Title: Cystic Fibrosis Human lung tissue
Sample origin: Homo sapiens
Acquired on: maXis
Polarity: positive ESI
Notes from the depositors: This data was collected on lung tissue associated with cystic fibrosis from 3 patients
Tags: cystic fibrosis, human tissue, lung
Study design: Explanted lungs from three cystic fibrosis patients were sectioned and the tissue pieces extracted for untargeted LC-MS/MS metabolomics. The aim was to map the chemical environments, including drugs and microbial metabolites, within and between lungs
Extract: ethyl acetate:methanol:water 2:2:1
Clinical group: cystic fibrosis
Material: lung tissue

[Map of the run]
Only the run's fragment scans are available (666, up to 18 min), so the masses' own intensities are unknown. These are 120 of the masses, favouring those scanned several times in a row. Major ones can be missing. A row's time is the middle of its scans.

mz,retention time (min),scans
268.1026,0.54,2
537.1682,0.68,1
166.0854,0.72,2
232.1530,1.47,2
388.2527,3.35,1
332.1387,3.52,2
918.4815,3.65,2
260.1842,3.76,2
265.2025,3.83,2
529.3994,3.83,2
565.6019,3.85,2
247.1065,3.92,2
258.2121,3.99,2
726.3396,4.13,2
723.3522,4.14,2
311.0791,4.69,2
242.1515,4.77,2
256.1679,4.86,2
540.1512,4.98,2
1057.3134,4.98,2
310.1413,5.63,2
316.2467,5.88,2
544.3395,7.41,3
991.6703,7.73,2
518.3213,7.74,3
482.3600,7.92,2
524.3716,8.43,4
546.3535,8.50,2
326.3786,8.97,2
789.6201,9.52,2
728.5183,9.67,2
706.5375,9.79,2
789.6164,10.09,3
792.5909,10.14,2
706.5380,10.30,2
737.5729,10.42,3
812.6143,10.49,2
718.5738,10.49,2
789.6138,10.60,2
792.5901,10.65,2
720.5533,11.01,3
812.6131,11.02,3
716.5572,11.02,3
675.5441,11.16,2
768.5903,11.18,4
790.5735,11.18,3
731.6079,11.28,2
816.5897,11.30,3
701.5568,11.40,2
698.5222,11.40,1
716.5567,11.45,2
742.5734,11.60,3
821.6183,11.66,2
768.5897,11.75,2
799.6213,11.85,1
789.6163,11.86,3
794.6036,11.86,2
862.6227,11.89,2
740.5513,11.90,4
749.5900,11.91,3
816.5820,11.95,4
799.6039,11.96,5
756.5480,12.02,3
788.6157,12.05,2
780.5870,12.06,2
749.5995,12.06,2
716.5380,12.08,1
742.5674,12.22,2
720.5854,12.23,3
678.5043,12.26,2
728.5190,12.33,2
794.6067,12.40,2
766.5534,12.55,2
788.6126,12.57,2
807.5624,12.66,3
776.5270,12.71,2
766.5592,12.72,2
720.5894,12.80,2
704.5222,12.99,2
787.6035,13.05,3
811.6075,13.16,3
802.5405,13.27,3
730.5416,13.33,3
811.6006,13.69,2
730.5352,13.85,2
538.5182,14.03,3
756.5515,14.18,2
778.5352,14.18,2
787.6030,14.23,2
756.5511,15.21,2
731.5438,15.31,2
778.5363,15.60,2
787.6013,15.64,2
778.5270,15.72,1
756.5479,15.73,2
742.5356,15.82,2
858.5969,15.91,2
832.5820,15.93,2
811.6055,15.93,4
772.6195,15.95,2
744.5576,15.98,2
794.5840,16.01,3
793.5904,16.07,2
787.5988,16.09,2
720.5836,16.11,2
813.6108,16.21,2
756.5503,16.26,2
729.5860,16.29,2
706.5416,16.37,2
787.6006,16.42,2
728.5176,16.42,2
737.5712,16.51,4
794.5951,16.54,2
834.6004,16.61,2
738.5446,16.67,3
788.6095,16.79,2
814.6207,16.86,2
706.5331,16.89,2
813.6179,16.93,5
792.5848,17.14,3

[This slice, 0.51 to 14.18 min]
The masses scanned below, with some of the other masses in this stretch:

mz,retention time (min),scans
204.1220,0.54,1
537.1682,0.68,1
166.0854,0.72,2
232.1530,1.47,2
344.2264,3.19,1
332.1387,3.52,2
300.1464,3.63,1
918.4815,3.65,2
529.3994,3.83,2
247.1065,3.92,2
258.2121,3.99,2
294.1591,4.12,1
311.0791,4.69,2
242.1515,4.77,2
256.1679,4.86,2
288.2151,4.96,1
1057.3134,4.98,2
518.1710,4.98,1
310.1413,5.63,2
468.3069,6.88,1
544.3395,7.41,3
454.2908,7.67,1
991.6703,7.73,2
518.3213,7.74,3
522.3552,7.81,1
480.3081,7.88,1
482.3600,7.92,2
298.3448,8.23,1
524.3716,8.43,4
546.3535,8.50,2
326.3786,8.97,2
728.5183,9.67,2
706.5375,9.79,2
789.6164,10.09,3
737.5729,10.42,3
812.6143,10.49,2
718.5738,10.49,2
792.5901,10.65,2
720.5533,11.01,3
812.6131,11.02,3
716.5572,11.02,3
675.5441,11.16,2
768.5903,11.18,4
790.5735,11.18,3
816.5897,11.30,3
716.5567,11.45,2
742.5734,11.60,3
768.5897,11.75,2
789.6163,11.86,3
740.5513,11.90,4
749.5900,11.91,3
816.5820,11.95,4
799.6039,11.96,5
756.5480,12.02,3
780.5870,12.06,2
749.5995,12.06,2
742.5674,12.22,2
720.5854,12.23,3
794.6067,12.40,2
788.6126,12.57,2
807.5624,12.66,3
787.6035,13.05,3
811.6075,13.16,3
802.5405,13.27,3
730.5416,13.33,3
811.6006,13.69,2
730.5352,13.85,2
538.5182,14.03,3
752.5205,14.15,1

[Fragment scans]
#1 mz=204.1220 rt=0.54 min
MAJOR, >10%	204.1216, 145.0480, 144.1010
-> The ion is C9H18NO4+. Estimated probability 0.96.
Peaks:
- m/z 144.1010 C7H14NO2+
- m/z 145.0480 C6H9O4+
- m/z 204.1216 C9H18NO4+ precursor

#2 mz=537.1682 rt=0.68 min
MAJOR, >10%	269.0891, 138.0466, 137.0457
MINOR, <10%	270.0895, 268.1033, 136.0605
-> The ion is C20H25N8O10+. Estimated probability 0.91. Class: Purine nucleosides.

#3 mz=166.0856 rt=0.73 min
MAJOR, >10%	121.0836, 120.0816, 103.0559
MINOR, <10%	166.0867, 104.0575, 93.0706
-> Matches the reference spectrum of Phenylalanine. Formula C9H11NO2, ion [M+H]+, structure NC(Cc1ccccc1)C(=O)O.
Peaks:
- m/z 93.0706 C7H9+
- m/z 120.0816 C8H10N+
- m/z 166.0867 C9H12NO2+ precursor

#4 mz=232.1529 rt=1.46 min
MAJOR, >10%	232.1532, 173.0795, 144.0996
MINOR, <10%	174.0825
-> The ion is C11H22NO4+. Estimated probability 0.98.
Peaks:
- m/z 144.0996 C7H14NO2+
- m/z 173.0795 C8H13O4+
- m/z 232.1532 C11H22NO4+ precursor

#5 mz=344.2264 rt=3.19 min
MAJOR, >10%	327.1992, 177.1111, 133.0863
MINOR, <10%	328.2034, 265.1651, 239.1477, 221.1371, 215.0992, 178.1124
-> C14H30O8, seen as [M+NH4]+; assigned to heptaethylene glycol, OCCOCCOCCOCCOCCOCCOCCO. Estimated probability 0.96.
Candidates for C14H30O8 [M+NH4]+, with the chance of each:
- heptaethylene glycol, OCCOCCOCCOCCOCCOCCOCCO: 96%
- other: 4%
Peaks:
- m/z 133.0863 C6H13O3+ (piece *CCOCCOCCO)
- m/z 177.1111 C8H17O4+ (piece *CCOCCOCCOCCO)
- m/z 327.1992 C14H31O8+

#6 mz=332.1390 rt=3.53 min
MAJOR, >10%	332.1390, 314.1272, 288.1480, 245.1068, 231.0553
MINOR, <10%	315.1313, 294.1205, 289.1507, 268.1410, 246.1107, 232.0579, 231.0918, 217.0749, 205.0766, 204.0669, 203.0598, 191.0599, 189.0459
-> C17H19FN3O3+; most likely C17H18FN3O3 as [M+H]+. No structure assigned. Estimated probability 0.98. Class: Quinolines and derivatives.
Peaks:
- m/z 189.0459 C10H6FN2O+
- m/z 191.0599 C10H8FN2O+
- m/z 231.0553 C12H8FN2O2+
- m/z 268.1410 C16H18N3O+
- m/z 288.1480 C16H19FN3O+
- m/z 314.1272 C17H17FN3O2+
- m/z 332.1390 C17H19FN3O3+ precursor

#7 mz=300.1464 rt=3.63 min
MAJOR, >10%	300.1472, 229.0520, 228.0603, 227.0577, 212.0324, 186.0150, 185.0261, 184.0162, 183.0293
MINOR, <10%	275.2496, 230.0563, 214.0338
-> C14H22ClN3O2, seen as [M+H]+. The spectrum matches Metoclopramide, CCN(CC)CCNC(=O)c1cc(Cl)c(N)cc1OC (MSI level 2). Isomers are not excluded.
Peaks:
- m/z 183.0293 C8H8ClN2O+
- m/z 184.0162 C8H7ClNO2+ (piece *C(=O)c1cc(Cl)c(N)cc1OC)
- m/z 227.0577 C10H12ClN2O2+ (piece *CCNC(=O)c1cc(Cl)c(N)cc1OC)
- m/z 300.1472 C14H23ClN3O2+ precursor

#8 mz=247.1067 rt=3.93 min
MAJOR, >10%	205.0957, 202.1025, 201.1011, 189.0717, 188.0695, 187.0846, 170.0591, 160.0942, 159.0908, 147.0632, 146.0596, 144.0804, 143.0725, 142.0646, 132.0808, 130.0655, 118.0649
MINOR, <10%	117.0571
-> Putatively N-Acetyltryptophan (C13H14N2O3, [M+H]+): CC(=O)NC(Cc1c[nH]c2ccccc12)C(=O)O.
Peaks:
- m/z 118.0649 C8H8N+ (piece *c1c[nH]c2ccccc12)
- m/z 130.0655 C9H8N+ indolylmethyl (quinolinium)
- m/z 132.0808 C9H10N+ (piece *Cc1c[nH]c2ccccc12)
- m/z 142.0646 C10H8N+
- m/z 144.0804 C10H10N+
- m/z 146.0596 C9H8NO+
- m/z 159.0908 C10H11N2+ tryptophan immonium
- m/z 170.0591 C11H8NO+
- m/z 187.0846 C11H11N2O+
- m/z 188.0695 C11H10NO2+ (piece *C(Cc1c[nH]c2ccccc12)C(=O)O)
- m/z 201.1011 C12H13N2O+
- m/z 205.0957 C11H13N2O2+

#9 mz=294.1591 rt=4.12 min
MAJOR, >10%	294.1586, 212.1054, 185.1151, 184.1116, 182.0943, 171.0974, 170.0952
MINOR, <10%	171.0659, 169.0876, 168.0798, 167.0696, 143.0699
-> Putatively ondansetron (C18H19N3O, [M+H]+): Cc1nccn1CC1CCc2c(c3ccccc3n2C)C1=O.
Peaks:
- m/z 168.0798 C12H10N+
- m/z 170.0952 C12H12N+
- m/z 182.0943 C13H12N+
- m/z 184.1116 C13H14N+
- m/z 212.1054 C14H14NO+ (piece *CC1CCc2c(c3ccccc3n2C)C1=O)
- m/z 294.1586 C18H20N3O+ precursor

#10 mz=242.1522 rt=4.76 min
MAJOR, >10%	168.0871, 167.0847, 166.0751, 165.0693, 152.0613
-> The ion is C16H20NO+. Estimated probability 1.00. Class: Benzene and substituted derivatives.
Peaks:
- m/z 165.0693 C13H9+
- m/z 167.0847 C13H11+

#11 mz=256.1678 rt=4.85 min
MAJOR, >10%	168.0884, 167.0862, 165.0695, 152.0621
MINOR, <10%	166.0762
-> The ion is C17H22NO+. Estimated probability 1.00. Class: Benzene and substituted derivatives.
Peaks:
- m/z 167.0862 C13H11+

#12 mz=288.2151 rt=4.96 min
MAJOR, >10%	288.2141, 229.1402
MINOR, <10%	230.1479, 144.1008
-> The ion is C15H30NO4+. Estimated probability 1.00.
Peaks:
- m/z 144.1008 C7H14NO2+
- m/z 229.1402 C12H21O4+
- m/z 288.2141 C15H30NO4+ precursor

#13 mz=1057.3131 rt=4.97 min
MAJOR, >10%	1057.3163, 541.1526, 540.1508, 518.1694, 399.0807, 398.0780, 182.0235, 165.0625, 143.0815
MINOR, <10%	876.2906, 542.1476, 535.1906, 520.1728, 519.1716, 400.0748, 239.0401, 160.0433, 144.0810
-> The ion is C46H54N10NaO14S2+. Estimated probability 0.95.
Peaks:
- m/z 144.0810 C10H10N+
- m/z 1057.3163 C46H54N10NaO14S2+ precursor

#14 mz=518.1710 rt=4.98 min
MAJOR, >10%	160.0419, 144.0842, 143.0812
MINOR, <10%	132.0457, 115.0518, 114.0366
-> [M+H]+, C23H27N5O7S, CCN1CCN(C(=O)NC(C(=O)NC2C(=O)N3C2SC(C)(C)C3C(=O)O)c2ccccc2)C(=O)C1=O, piperacillin [level 2] Regioisomers cannot be ruled out by MS2.
Peaks:
- m/z 114.0366 C5H8NS+
- m/z 143.0812 C6H11N2O2+ (piece *N1CCN(CC)C(=O)C1=O)
- m/z 160.0419 C6H10NO2S+

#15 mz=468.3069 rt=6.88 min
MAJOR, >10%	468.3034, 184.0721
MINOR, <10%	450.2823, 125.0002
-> The ion is C22H47NO7P+. Estimated probability 0.92.

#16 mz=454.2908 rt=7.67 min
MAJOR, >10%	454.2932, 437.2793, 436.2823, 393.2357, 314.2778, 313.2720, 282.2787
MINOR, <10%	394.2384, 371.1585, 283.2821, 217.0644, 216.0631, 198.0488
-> [M+H]+ of LPE 16:0, C21H44NO7P (rule-based lipid annotation). The spectrum gives chain length, not branching or attachment site.
Peaks:
- m/z 282.2787 C18H36NO+
- m/z 313.2720 C19H37O3+
- m/z 393.2357 C19H38O6P+
- m/z 436.2823 C21H43NO6P+
- m/z 454.2932 C21H45NO7P+ precursor

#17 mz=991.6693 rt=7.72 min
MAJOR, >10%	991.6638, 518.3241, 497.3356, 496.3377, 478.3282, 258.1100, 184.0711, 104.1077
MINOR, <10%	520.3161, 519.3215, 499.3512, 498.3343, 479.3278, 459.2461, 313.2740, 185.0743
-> The ion is C48H101N2O14P2+. Estimated probability 0.98. Class: Glycerophospholipids.
Peaks:
- m/z 104.1077 C5H14NO+
- m/z 991.6638 C48H101N2O14P2+ precursor

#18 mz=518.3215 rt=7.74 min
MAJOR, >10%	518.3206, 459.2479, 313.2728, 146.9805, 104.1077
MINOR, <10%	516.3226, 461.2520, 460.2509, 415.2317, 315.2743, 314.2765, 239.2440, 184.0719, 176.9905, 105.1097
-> Lipid LPC 16:0 (C24H50NO7P, [M+Na]+); chains and positions are not fixed. Estimated probability 0.96.
Peaks:
- m/z 104.1077 C5H14NO+
- m/z 146.9805 C2H5NaO4P+
- m/z 176.9905 C3H7NaO5P+
- m/z 313.2728 C19H37O3+
- m/z 459.2479 C21H41NaO7P+
- m/z 518.3206 C24H50NNaO7P+ precursor

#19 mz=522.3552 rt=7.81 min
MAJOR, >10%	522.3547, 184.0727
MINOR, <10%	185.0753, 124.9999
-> The ion is C26H53NO7P+. Estimated probability 1.00.

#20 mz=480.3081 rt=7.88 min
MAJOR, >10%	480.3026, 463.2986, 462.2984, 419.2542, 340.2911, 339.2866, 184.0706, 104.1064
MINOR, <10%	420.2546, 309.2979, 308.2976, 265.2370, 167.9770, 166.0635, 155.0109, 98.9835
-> The ion is C23H47NO7P+. Estimated probability 1.00.
Peaks:
- m/z 98.9835 H4O4P+
- m/z 104.1064 C5H14NO+
- m/z 339.2866 C21H39O3+
- m/z 419.2542 C21H40O6P+
- m/z 420.2546 C20H39NO6P+
- m/z 462.2984 C23H45NO6P+
- m/z 480.3026 C23H47NO7P+ precursor

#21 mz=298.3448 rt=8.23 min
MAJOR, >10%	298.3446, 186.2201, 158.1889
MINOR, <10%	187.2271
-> The ion is C20H44N+. Estimated probability 1.00. Class: Organonitrogen compounds.
Peaks:
- m/z 158.1889 C10H24N+
- m/z 186.2201 C12H28N+
- m/z 298.3446 C20H44N+ precursor

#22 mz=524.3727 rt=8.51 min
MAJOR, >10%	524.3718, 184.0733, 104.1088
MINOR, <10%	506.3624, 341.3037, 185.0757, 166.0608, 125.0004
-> C26H54NO7P, seen as [M+H]+: LPC 18:0. The spectrum gives chain length, not branching or attachment site.
Peaks:
- m/z 166.0608 C5H13NO3P+
- m/z 341.3037 C21H41O3+
- m/z 506.3624 C26H53NO6P+
- m/z 524.3718 C26H55NO7P+ precursor

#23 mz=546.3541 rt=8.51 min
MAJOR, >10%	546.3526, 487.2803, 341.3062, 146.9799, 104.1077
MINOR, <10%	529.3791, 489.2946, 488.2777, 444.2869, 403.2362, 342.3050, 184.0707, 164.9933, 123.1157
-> Appears at about the same time as scan 22, and the two masses fit one molecule, C26H54NO7P, as [M+H]+ there and [M+Na]+ here. [M+Na]+ of C26H54NO7P. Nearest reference: LPC 18:0; the fit is partial. Branching and the place of the chain on the backbone are not determined.
Peaks:
- m/z 104.1077 C5H14NO+
- m/z 341.3062 C21H41O3+
- m/z 487.2803 C23H45NaO7P+
- m/z 546.3526 C26H54NNaO7P+ precursor

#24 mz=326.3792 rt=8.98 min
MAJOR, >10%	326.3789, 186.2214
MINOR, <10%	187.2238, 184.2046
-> [M]+ of C22H48N: Didecyl-dimethylammonium, CCCCCCCCCC[N+](C)(C)CCCCCCCCCC, or an isomer much like it. Estimated probability 0.96.
Peaks:
- m/z 184.2046 C12H26N+
- m/z 186.2214 C12H28N+
- m/z 326.3789 C22H48N+ precursor

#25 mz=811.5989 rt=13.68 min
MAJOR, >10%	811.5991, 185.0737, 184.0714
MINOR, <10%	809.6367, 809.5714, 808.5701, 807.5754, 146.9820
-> A weak lead: PC 38:4, C46H84NO8P, [M+H]+. The selected precursor is its M+1 isotope peak. Estimated probability 0.55.

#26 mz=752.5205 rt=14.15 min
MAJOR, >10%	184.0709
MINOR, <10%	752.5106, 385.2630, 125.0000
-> C42H75NO8P+; most likely C42H74NO8P as [M+H]+. No structure assigned. Estimated probability 0.90.

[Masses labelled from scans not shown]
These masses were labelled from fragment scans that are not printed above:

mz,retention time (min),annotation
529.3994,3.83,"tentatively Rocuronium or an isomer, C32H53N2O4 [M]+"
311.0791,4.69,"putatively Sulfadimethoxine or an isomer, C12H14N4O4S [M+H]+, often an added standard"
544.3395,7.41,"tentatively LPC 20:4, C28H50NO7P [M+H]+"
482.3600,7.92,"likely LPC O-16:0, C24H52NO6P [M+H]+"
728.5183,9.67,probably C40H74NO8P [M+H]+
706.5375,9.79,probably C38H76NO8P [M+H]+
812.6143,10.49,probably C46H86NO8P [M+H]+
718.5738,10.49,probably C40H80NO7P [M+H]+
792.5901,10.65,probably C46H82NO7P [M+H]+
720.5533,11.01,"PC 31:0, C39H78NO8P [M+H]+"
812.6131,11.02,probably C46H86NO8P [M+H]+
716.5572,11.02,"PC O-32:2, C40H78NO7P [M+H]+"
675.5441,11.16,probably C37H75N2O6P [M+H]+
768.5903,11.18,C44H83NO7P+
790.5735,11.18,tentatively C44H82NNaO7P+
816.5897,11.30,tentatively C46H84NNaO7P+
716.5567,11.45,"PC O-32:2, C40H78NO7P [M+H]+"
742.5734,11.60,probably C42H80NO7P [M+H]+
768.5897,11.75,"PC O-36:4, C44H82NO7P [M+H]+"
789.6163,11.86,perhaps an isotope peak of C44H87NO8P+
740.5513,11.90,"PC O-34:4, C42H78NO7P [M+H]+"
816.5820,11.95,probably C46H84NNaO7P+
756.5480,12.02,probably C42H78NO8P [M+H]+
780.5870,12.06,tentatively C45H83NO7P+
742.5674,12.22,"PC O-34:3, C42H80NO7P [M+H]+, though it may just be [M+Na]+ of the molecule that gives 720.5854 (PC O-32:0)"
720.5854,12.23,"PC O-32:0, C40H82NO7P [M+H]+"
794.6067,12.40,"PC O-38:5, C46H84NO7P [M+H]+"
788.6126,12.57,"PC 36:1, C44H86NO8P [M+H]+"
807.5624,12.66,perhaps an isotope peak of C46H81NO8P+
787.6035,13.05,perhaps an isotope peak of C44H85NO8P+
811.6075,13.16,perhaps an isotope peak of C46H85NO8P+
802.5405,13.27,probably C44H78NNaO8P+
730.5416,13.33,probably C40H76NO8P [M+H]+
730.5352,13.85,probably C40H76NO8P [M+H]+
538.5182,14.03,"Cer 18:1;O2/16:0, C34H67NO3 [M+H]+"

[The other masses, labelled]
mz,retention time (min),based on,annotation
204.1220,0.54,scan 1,C9H18NO4+
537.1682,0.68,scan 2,C20H25N8O10+
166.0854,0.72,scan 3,"putatively Phenylalanine, C9H11NO2 [M+H]+"
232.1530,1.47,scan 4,C11H22NO4+
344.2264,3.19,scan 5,"heptaethylene glycol, C14H30O8 [M+NH4]+, usually a lab contaminant"
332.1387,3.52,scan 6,probably C17H18FN3O3 [M+H]+
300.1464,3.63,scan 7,"putatively Metoclopramide, C14H22ClN3O2 [M+H]+"
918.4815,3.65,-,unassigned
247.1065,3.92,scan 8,"putatively N-Acetyltryptophan, C13H14N2O3 [M+H]+"
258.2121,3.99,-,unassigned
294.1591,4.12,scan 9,"putatively ondansetron, C18H19N3O [M+H]+"
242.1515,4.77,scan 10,C16H20NO+
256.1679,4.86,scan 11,C17H22NO+
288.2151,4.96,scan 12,C15H30NO4+
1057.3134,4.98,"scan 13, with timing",probably [2M+Na]+ of the molecule that gives 518.1710 (putatively piperacillin)
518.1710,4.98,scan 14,"putatively piperacillin, C23H27N5O7S [M+H]+"
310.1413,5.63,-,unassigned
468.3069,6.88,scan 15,C22H47NO7P+
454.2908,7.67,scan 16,"LPE 16:0, C21H44NO7P [M+H]+"
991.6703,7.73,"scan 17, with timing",probably [2M+H]+ of the molecule that gives 518.3213 (LPC 16:0)
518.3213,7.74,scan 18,"LPC 16:0, C24H50NO7P [M+Na]+"
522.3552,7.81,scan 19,C26H53NO7P+
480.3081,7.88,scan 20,C23H47NO7P+
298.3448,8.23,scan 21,C20H44N+
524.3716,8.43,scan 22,"putatively LPC 18:0, C26H54NO7P [M+H]+"
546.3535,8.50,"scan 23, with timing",probably [M+Na]+ of the molecule that gives 524.3716 (putatively LPC 18:0)
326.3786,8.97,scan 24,"Didecyl-dimethylammonium or an isomer, C22H48N [M]+, usually a lab contaminant"
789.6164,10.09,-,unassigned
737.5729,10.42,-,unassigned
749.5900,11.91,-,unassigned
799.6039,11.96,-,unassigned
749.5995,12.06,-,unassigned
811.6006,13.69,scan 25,perhaps an isotope peak of C46H85NO8P+
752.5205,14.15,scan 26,probably C42H74NO8P [M+H]+

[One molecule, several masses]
- At 4.98 min, 2 masses probably come from one molecule, putatively piperacillin (C23H27N5O7S): 518.1710 [M+H]+ and 1057.3134 [2M+Na]+.
- At 7.74 min, 2 masses probably come from one molecule, LPC 16:0 (C24H50NO7P): 518.3213 [M+Na]+ and 991.6703 [2M+H]+.
- At 8.43 min, 2 masses probably come from one molecule, putatively LPC 18:0 (C26H54NO7P): 524.3716 [M+H]+ and 546.3535 [M+Na]+.